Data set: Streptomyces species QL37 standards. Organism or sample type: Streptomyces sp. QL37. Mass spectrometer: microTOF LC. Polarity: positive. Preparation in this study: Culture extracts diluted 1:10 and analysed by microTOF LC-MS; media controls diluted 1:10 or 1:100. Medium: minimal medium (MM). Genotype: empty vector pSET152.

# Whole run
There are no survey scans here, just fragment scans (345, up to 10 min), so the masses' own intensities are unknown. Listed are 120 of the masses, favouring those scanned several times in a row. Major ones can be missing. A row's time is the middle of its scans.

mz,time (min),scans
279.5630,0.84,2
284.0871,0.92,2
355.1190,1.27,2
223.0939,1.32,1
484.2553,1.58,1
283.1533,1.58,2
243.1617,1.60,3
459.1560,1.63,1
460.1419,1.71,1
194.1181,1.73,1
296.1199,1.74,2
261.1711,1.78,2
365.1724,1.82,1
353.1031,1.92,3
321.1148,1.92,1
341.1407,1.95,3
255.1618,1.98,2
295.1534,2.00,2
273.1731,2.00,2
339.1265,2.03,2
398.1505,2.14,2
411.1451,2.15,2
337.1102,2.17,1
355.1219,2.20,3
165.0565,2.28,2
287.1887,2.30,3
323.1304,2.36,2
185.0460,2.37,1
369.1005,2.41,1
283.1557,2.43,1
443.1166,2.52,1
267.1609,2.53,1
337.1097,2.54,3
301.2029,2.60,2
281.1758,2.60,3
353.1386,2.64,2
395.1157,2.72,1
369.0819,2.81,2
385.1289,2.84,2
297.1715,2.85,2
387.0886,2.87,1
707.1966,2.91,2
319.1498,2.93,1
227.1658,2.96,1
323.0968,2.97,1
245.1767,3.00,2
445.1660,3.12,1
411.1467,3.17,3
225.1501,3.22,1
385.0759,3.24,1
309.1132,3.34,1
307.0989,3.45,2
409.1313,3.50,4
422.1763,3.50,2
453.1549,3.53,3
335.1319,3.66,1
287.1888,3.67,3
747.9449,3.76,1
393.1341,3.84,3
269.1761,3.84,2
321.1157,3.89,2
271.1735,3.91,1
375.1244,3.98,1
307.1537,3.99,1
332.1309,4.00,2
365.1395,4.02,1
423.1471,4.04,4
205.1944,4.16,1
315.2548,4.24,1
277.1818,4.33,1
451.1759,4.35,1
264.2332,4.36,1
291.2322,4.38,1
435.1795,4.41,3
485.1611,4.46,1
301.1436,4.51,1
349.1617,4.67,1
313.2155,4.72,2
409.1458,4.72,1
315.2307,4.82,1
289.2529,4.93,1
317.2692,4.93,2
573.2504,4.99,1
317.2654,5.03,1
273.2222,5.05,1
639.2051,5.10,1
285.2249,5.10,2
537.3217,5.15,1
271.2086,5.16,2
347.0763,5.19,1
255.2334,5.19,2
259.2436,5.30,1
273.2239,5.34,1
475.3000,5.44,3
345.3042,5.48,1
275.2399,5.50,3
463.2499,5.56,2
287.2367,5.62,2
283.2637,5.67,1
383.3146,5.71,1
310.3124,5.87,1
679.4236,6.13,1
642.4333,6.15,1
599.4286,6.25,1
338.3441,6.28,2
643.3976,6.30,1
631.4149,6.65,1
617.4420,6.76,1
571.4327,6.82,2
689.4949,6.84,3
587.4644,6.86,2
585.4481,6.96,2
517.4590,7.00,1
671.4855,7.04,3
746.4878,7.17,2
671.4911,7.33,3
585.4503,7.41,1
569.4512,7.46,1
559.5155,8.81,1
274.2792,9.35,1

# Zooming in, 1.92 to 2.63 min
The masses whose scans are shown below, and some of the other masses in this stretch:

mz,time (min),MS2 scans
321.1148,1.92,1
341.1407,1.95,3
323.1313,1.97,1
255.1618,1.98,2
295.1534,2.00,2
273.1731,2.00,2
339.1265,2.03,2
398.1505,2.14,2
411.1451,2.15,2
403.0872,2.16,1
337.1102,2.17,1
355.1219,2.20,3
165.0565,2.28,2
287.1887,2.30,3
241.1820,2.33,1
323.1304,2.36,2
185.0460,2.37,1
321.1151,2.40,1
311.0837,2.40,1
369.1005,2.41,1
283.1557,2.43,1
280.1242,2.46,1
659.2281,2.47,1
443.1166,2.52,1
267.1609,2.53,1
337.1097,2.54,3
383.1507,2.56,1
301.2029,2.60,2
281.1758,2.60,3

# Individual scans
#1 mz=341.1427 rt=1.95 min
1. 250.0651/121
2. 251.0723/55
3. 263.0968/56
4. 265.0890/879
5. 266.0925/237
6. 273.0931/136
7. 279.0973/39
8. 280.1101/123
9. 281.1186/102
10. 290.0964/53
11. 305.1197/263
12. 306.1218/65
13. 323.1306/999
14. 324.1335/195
C20H21O5+; most likely C20H20O5 as [M+H]+. No structure assigned.
Peak assignments: 251.0723: C16H11O3+ (loss of C4H10O2) | 265.0890: C17H13O3+ (loss of C3H8O2) | 273.0931: C19H13O2+ | 281.1186: C18H17O3+ (loss of C2H4O2) | 305.1197: C20H17O3+ (loss of 2 H2O) | 323.1306: C20H19O4+ (loss of H2O)
Chance of each structure for C20H20O5 [M+H]+: Hydranthomycin, COc1cccc2c1C(O)c1ccc3c(c1C2O)C(=O)CC(C)(O)C3: 0.27 | Rubiginone L, COc1cccc2c1C(=O)c1ccc3c(c1C2O)C(O)CC(C)C3O: 0.04 | COc1cccc2c1Cc1c(O)cc3c(c1C2=O)C(O)CC(C)(O)C3: 0.04 | none of these: 0.65

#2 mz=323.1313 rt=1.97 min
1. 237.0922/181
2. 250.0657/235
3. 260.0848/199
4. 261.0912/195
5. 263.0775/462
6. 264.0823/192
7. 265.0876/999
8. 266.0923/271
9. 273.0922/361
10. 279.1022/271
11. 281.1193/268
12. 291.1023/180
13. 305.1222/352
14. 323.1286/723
Elutes with scan 1, and together they fit one molecule, C20H20O5, as [M+H]+ there and [M+H-H2O]+ here. That would make the ion C20H19O4+.
Peak assignments: 237.0922: C16H13O2+ (loss of C4H6O2) | 261.0912: C18H13O2+ (loss of C2H6O2) | 265.0876: C17H13O3+ (loss of C3H6O) | 273.0922: C19H13O2+ | 279.1022: C18H15O3+ (loss of C2H4O) | 281.1193: C18H17O3+ (loss of C2H2O) | 291.1023: C19H15O3+ (loss of CH4O) | 323.1286: C20H19O4+ precursor

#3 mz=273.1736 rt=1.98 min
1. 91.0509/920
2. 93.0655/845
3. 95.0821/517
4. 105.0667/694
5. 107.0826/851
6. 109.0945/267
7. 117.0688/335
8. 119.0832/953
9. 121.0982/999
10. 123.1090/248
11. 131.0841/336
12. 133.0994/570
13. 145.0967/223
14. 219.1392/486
Neutral losses: 3 H2O to 219.1392.

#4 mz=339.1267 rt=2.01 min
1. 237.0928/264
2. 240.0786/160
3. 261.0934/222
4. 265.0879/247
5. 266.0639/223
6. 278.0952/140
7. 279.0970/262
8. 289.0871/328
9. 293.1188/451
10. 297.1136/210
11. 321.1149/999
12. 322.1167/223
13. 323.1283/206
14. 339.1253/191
C20H19O5+; most likely C20H18O5 as [M+H]+. No structure assigned.
Peak assignments: 237.0928: C16H13O2+ | 261.0934: C18H13O2+ (loss of C2H6O3) | 265.0879: C17H13O3+ (loss of C3H6O2) | 289.0871: C19H13O3+ | 293.1188: C19H17O3+ (loss of CH2O2) | 297.1136: C18H17O4+ (loss of C2H2O) | 321.1149: C20H17O4+ (loss of H2O) | 339.1253: C20H19O5+ precursor
Chance of each structure for C20H18O5 [M+H]+: COc1cccc2c1C1Oc3ccc4c(c3C2O1)C(=O)CC(C)(O)C4: 0.04 | 12-deoxo-12-hydroxy-8-O-methyltetrangomycin, COc1cccc2c1C(=O)c1ccc3c(c1C2O)C(=O)CC(C)(O)C3: 0.03 | Donghaecyclinone A, COc1cccc2c1C1Oc3ccc4c(c3C2O1)C(=O)CC(C)C4O: 0.03 | none of these: 0.90

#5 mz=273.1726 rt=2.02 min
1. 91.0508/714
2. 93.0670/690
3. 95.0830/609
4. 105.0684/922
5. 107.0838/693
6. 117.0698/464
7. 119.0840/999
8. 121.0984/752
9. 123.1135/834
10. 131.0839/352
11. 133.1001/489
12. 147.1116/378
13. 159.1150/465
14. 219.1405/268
Neutral losses: 3 H2O to 219.1405.

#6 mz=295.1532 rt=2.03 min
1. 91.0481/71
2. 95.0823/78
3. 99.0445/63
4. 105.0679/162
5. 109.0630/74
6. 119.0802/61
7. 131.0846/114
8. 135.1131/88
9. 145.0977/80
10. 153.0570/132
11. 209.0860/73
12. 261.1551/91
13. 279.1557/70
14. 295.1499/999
Low-mass fragments fit 119.0802 C4H11N2O2+.

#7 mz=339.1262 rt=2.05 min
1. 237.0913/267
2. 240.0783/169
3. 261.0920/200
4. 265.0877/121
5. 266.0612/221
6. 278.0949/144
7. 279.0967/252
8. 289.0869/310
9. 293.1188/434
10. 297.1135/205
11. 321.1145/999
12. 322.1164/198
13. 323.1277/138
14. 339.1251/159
C20H19O5+; most likely C20H18O5 as [M+H]+. No structure assigned.
Peak assignments: 237.0913: C16H13O2+ | 261.0920: C18H13O2+ (loss of C2H6O3) | 265.0877: C17H13O3+ (loss of C3H6O2) | 289.0869: C19H13O3+ | 293.1188: C19H17O3+ (loss of CH2O2) | 297.1135: C18H17O4+ (loss of C2H2O) | 321.1145: C20H17O4+ (loss of H2O) | 339.1251: C20H19O5+ precursor
Chance of each structure for C20H18O5 [M+H]+: COc1cccc2c1C1Oc3ccc4c(c3C2O1)C(=O)CC(C)(O)C4: 0.04 | 12-deoxo-12-hydroxy-8-O-methyltetrangomycin, COc1cccc2c1C(=O)c1ccc3c(c1C2O)C(=O)CC(C)(O)C3: 0.03 | Donghaecyclinone A, COc1cccc2c1C1Oc3ccc4c(c3C2O1)C(=O)CC(C)C4O: 0.03 | none of these: 0.90

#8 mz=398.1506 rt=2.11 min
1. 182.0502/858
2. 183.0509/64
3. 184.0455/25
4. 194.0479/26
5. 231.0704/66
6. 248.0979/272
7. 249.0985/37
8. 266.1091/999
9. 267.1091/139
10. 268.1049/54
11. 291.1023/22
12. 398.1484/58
[M+H]+ of C16H23N5O5S; best candidate, uncertain: 2-Methylthioribosyl-trans-zeatin, CSc1nc(NCC=C(C)CO)c2ncn(C3OC(CO)C(O)C3O)c2n1.
Peak assignments: 266.1091: C11H16N5OS+ | 398.1484: C16H24N5O5S+ precursor
Chance of each structure for C16H23N5O5S [M+H]+: 2-Methylthioribosyl-trans-zeatin, CSc1nc(NCC=C(C)CO)c2ncn(C3OC(CO)C(O)C3O)c2n1: 0.69 | none of these: 0.31

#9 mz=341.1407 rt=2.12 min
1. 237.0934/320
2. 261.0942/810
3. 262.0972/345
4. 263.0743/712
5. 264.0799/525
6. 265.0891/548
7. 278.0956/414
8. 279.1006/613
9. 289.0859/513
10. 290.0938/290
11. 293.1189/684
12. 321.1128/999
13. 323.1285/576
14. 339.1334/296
Best ion formula, uncertain: C20H21O5+.
Peak assignments: 237.0934: C16H13O2+ | 279.1006: C18H15O3+ (loss of C2H6O2) | 289.0859: C19H13O3+ | 293.1189: C19H17O3+ (loss of CH4O2) | 323.1285: C20H19O4+ (loss of H2O)
Chance of each structure for C20H20O5 [M+H]+: xestosaprol A, CC12CCC(O)C3COC(=C31)C(=O)c1cc3c(cc12)C(O)CCC3=O: 0.06 | CC12CCC(O)C3COC(=C31)C(=O)c1cc3c(cc12)C(=O)CCC3O: 0.04 | none of these: 0.90

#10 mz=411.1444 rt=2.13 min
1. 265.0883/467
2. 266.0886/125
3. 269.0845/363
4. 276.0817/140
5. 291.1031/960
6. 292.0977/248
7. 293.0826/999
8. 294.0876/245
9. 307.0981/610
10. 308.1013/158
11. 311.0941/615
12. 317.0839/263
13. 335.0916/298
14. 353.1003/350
C23H23O7+; most likely C23H22O7 as [M+H]+. No structure assigned.
Peak assignments: 265.0883: C17H13O3+ | 291.1031: C19H15O3+ | 293.0826: C18H13O4+ | 307.0981: C19H15O4+ | 311.0941: C18H15O5+ | 317.0839: C20H13O4+ | 335.0916: C20H15O5+ (loss of C3H8O2) | 353.1003: C20H17O6+ (loss of C3H6O)

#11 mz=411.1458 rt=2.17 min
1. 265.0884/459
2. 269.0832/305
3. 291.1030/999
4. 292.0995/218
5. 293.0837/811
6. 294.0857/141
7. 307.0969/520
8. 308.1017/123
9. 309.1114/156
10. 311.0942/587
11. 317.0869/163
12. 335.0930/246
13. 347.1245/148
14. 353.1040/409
C23H23O7+; most likely C23H22O7 as [M+H]+. No structure assigned.
Peak assignments: 265.0884: C17H13O3+ | 269.0832: C16H13O4+ | 291.1030: C19H15O3+ | 293.0837: C18H13O4+ | 307.0969: C19H15O4+ | 309.1114: C19H17O4+ | 311.0942: C18H15O5+ | 335.0930: C20H15O5+ (loss of C3H8O2) | 347.1245: C22H19O4+ (loss of CH2O2 + H2O) | 353.1040: C20H17O6+ (loss of C3H6O)

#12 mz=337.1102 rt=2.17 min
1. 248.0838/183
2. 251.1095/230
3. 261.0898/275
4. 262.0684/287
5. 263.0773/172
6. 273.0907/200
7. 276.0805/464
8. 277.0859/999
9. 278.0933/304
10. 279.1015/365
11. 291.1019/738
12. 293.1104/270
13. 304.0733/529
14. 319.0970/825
Tentative: 3-hydroxy-8-methoxy-3-methyl-2,4-dihydrobenzo[a]anthracene-1,7,12-trione (C20H16O5, [M+H]+), COc1cccc2c1C(=O)c1ccc3c(c1C2=O)C(=O)CC(C)(O)C3, or a close isomer.
Peak assignments: 251.1095: C17H15O2+ (loss of C3H2O3) | 261.0898: C18H13O2+ (loss of C2H4O3) | 273.0907: C19H13O2+ (loss of CH2O2 + H2O) | 277.0859: C18H13O3+ (loss of C2H4O2) | 279.1015: C18H15O3+ (loss of C2H2O2) | 291.1019: C19H15O3+ (loss of CH2O2) | 319.0970: C20H15O4+ (loss of H2O)

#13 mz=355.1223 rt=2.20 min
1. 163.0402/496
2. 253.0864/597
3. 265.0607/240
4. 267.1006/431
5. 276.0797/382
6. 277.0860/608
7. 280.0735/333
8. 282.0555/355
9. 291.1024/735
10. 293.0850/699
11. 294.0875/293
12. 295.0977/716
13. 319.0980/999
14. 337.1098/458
C20H19O6+; most likely C20H18O6 as [M+H]+. No structure assigned.
Peak assignments: 163.0402: C9H7O3+ | 253.0864: C16H13O3+ | 267.1006: C17H15O3+ (loss of C3H4O3) | 277.0860: C18H13O3+ (loss of C2H6O3) | 291.1024: C19H15O3+ (loss of CH2O2 + H2O) | 295.0977: C18H15O4+ (loss of C2H4O2) | 319.0980: C20H15O4+ (loss of 2 H2O) | 337.1098: C20H17O5+ (loss of H2O)

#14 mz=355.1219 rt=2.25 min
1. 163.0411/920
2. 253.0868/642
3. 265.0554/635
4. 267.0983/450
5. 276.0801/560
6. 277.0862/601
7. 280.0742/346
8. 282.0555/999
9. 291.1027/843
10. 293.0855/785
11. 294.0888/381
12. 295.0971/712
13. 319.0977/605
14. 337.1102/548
C20H19O6+; most likely C20H18O6 as [M+H]+. No structure assigned.
Peak assignments: 253.0868: C16H13O3+ | 267.0983: C17H15O3+ (loss of C3H4O3) | 277.0862: C18H13O3+ (loss of C2H6O3) | 291.1027: C19H15O3+ (loss of CH2O2 + H2O) | 295.0971: C18H15O4+ (loss of C2H4O2) | 319.0977: C20H15O4+ (loss of 2 H2O) | 337.1102: C20H17O5+ (loss of H2O)

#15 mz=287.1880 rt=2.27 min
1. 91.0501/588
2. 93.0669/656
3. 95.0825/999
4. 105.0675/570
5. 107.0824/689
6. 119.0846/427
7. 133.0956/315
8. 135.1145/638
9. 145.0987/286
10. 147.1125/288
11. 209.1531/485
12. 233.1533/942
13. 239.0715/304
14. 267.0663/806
Neutral losses: 3 H2O to 233.1533.

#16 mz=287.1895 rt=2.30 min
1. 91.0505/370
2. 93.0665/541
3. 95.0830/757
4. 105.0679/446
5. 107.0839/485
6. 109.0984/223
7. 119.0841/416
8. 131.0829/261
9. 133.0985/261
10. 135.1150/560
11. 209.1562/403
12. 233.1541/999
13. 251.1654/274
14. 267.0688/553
Neutral losses: 2 H2O to 251.1654, 3 H2O to 233.1541.

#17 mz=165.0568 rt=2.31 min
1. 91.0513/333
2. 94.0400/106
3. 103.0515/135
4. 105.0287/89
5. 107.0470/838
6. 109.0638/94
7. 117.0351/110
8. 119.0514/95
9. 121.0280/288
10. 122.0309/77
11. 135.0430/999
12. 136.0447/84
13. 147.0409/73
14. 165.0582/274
Composition C9H9O3+; not identified further.
Peak assignments: 109.0638: C7H9O+ (loss of C2O2) | 117.0351: C8H5O+ (loss of CH4O2) | 121.0280: C7H5O2+ (loss of C2H4O) | 135.0430: C8H7O2+ (loss of CH2O)

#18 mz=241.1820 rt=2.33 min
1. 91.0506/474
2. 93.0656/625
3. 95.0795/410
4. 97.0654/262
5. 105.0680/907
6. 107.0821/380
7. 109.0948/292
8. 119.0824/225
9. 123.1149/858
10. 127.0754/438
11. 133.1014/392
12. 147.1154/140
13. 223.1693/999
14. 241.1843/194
Best ion formula, uncertain: C14H25O3+.
Peak assignments: 97.0654: C6H9O+ | 105.0680: C8H9+ | 123.1149: C9H15+ | 127.0754: C7H11O2+ | 147.1154: C11H15+ | 223.1693: C14H23O2+ (loss of H2O)

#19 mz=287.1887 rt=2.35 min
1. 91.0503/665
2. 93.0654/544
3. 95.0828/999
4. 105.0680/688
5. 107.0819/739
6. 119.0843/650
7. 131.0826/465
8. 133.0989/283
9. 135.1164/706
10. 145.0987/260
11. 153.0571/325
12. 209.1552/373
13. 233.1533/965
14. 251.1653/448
Neutral losses: 2 H2O to 251.1653, 3 H2O to 233.1533.

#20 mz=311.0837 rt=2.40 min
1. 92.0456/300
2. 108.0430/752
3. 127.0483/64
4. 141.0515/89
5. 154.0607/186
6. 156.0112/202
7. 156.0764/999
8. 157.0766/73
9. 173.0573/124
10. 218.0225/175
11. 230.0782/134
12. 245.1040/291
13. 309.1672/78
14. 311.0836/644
Sulfadimethoxine, C12H14N4O4S, [M+H]+, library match (level 2). SMILES COc1cc(NS(=O)(=O)c2ccc(N)cc2)nc(OC)n1.
Peak assignments: 127.0483: C5H7N2O2+ | 154.0607: C6H8N3O2+ (*Nc1cc(OC)nc(OC)n1) | 156.0112: C6H6NO2S+ (*S(=O)(=O)c1ccc(N)cc1) | 156.0764: C6H10N3O2+ (*Nc1cc(OC)nc(OC)n1) | 173.0573: C6H9N2O4+ | 218.0225: C6H8N3O4S+ (*S(=O)(=O)Nc1cc(OC)nc(OC)n1) | 245.1040: C12H13N4O2+ (loss of H2O2S) | 311.0836: C12H15N4O4S+ precursor

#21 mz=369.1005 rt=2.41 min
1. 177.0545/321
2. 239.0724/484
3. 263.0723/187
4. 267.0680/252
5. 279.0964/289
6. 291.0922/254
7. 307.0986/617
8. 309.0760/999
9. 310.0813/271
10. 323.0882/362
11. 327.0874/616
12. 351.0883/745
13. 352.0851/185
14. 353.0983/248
Best ion formula, uncertain: C20H17O7+.
Peak assignments: 177.0545: C10H9O3+ | 239.0724: C15H11O3+ | 263.0723: C17H11O3+ | 267.0680: C16H11O4+ | 307.0986: C19H15O4+ (loss of CH2O3) | 309.0760: C18H13O5+ (loss of C2H4O2) | 323.0882: C19H15O5+ (loss of CH2O2) | 327.0874: C18H15O6+ (loss of C2H2O) | 351.0883: C20H15O6+ (loss of H2O)

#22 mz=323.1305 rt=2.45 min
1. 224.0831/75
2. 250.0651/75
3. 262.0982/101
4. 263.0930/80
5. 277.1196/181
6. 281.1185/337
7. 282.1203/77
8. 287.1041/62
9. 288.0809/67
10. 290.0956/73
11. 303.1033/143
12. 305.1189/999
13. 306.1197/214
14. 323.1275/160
Best ion formula, uncertain: C20H19O4+.
Peak assignments: 277.1196: C19H17O2+ (loss of CH2O2) | 281.1185: C18H17O3+ (loss of C2H2O) | 287.1041: C20H15O2+ (loss of 2 H2O) | 305.1189: C20H17O3+ (loss of H2O) | 323.1275: C20H19O4+ precursor

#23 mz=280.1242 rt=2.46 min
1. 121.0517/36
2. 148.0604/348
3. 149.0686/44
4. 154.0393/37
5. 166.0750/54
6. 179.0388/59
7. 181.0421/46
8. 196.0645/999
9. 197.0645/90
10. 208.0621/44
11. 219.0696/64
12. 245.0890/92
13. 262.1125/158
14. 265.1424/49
C12H18N5OS+; most likely C12H17N5OS as [M+H]+. No structure assigned.
Peak assignments: 148.0604: C6H6N5+ | 179.0388: C7H7N4S+ | 181.0421: C8H9N2OS+ (loss of C4H9N3) | 196.0645: C7H10N5S+ (loss of C5H8O) | 219.0696: C10H11N4S+ (loss of C2H7NO) | 262.1125: C12H16N5S+ (loss of H2O)

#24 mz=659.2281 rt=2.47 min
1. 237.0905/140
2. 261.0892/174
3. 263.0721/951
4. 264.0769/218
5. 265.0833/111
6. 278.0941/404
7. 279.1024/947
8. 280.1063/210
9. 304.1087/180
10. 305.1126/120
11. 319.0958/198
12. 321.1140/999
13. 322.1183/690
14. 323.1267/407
Ranked ion formulas (unconfirmed): C23H39N4O18+ 0.10.

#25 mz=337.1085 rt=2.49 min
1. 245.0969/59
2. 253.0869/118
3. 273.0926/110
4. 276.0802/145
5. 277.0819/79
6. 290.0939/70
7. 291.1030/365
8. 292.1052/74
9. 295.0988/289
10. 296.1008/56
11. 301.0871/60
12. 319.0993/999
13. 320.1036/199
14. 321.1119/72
[M+H]+, C20H16O5, COc1cccc2c1C(=O)c1ccc3c(c1C2=O)C(=O)CC(C)(O)C3, 3-hydroxy-8-methoxy-3-methyl-2,4-dihydrobenzo[a]anthracene-1,7,12-trione [level 2].
Peak assignments: 245.0969: C18H13O+ (loss of C2H4O4) | 253.0869: C16H13O3+ (loss of C4H4O2) | 273.0926: C19H13O2+ (loss of CH2O2 + H2O) | 291.1030: C19H15O3+ (loss of CH2O2) | 295.0988: C18H15O4+ (loss of C2H2O) | 301.0871: C20H13O3+ (loss of 2 H2O) | 319.0993: C20H15O4+ (loss of H2O)

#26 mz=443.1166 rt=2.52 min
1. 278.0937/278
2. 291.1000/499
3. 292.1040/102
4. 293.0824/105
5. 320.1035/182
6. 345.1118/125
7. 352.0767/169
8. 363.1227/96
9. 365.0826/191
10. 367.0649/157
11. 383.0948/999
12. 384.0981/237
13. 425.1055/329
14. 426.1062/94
Neutral losses: H2O to 425.1055, C2H4O2 to 383.0948. Ranked ion formulas (unconfirmed): C21H24NaO7S+ 0.65; C25H20N2O4P+ 0.18. If right, neutral C21H24O7S, [M+Na]+.

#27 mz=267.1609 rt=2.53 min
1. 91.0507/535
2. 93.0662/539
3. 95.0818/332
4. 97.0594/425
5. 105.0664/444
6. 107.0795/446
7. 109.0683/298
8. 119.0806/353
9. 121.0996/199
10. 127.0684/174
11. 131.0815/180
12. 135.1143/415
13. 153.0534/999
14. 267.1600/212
Neutral losses: C6H10O4 to 121.0996.

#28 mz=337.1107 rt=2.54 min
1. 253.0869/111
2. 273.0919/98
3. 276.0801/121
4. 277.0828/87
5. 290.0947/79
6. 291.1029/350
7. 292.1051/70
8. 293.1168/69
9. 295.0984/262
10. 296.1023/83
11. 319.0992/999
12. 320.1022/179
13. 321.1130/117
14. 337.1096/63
Best ion formula, uncertain: C20H17O5+.
Peak assignments: 253.0869: C16H13O3+ (loss of C4H4O2) | 273.0919: C19H13O2+ (loss of CH2O2 + H2O) | 277.0828: C18H13O3+ (loss of C2H4O2) | 291.1029: C19H15O3+ (loss of CH2O2) | 293.1168: C19H17O3+ (loss of CO2) | 295.0984: C18H15O4+ (loss of C2H2O) | 319.0992: C20H15O4+ (loss of H2O) | 337.1096: C20H17O5+ precursor

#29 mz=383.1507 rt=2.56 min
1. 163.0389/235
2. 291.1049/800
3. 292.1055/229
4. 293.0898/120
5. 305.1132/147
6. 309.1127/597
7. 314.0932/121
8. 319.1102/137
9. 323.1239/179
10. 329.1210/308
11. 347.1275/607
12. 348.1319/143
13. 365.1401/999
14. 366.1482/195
C22H23O6+; most likely C22H22O6 as [M+H]+. No structure assigned.
Peak assignments: 163.0389: C9H7O3+ | 309.1127: C19H17O4+ (loss of C3H6O2) | 323.1239: C20H19O4+ (loss of C2H4O2) | 329.1210: C22H17O3+ (loss of 3 H2O) | 347.1275: C22H19O4+ (loss of 2 H2O) | 365.1401: C22H21O5+ (loss of H2O)

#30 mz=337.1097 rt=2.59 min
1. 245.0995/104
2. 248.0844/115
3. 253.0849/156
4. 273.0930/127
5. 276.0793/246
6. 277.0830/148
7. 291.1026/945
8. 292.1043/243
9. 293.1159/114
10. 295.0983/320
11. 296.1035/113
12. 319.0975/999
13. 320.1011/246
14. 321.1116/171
C20H16O5, [M+H]+: 3-hydroxy-8-methoxy-3-methyl-2,4-dihydrobenzo[a]anthracene-1,7,12-trione or an isomer (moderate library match). C1c2ccc3c(c2C(=O)CC1(C)O)C(=O)c1cccc(OC)c1C3=O.
Peak assignments: 253.0849: C16H13O3+ (loss of C4H4O2) | 273.0930: C19H13O2+ (loss of CH2O2 + H2O) | 277.0830: C18H13O3+ (loss of C2H4O2) | 291.1026: C19H15O3+ (loss of CH2O2) | 293.1159: C19H17O3+ (loss of CO2) | 295.0983: C18H15O4+ (loss of C2H2O) | 319.0975: C20H15O4+ (loss of H2O)

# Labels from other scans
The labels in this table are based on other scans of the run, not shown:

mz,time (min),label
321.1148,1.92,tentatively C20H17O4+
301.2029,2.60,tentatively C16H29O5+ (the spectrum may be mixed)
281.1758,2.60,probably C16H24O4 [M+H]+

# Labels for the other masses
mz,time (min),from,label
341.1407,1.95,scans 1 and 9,probably C20H20O5 [M+H]+
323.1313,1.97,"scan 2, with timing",probably [M+H-H2O]+ of the molecule that gives 341.1407 (C20H20O5)
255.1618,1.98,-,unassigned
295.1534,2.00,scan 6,unassigned
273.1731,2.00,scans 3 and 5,unassigned
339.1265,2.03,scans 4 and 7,probably C20H18O5 [M+H]+
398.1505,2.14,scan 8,"tentatively 2-Methylthioribosyl-trans-zeatin, C16H23N5O5S [M+H]+"
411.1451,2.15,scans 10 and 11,probably C23H22O7 [M+H]+
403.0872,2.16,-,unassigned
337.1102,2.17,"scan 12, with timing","tentatively 3-hydroxy-8-methoxy-3-methyl-2,4-dihydrobenzo[a]anthracene-1,7,12-trione or an isomer, C20H16O5 [M+H]+, though it may just be [M+H-H2O]+ of the molecule that gives 355.1219 (C20H18O6)"
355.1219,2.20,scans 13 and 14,probably C20H18O6 [M+H]+
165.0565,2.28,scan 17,C9H9O3+
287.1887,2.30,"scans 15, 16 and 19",unassigned
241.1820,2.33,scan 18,tentatively C14H25O3+
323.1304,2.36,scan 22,tentatively C20H19O4+
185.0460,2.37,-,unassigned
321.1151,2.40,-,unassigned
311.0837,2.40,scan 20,"putatively Sulfadimethoxine, C12H14N4O4S [M+H]+, often an added standard"
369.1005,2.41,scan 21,tentatively C20H17O7+
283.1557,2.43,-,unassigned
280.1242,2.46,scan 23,probably C12H17N5OS [M+H]+
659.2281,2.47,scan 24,unassigned
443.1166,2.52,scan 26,unassigned
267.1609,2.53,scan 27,unassigned
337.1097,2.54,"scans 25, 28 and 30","putatively 3-hydroxy-8-methoxy-3-methyl-2,4-dihydrobenzo[a]anthracene-1,7,12-trione, C20H16O5 [M+H]+"
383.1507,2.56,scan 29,probably C22H22O6 [M+H]+

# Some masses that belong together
- At 1.95 min, 2 masses probably come from one molecule, C20H20O5: 341.1407 [M+H]+ and 323.1313 [M+H-H2O]+.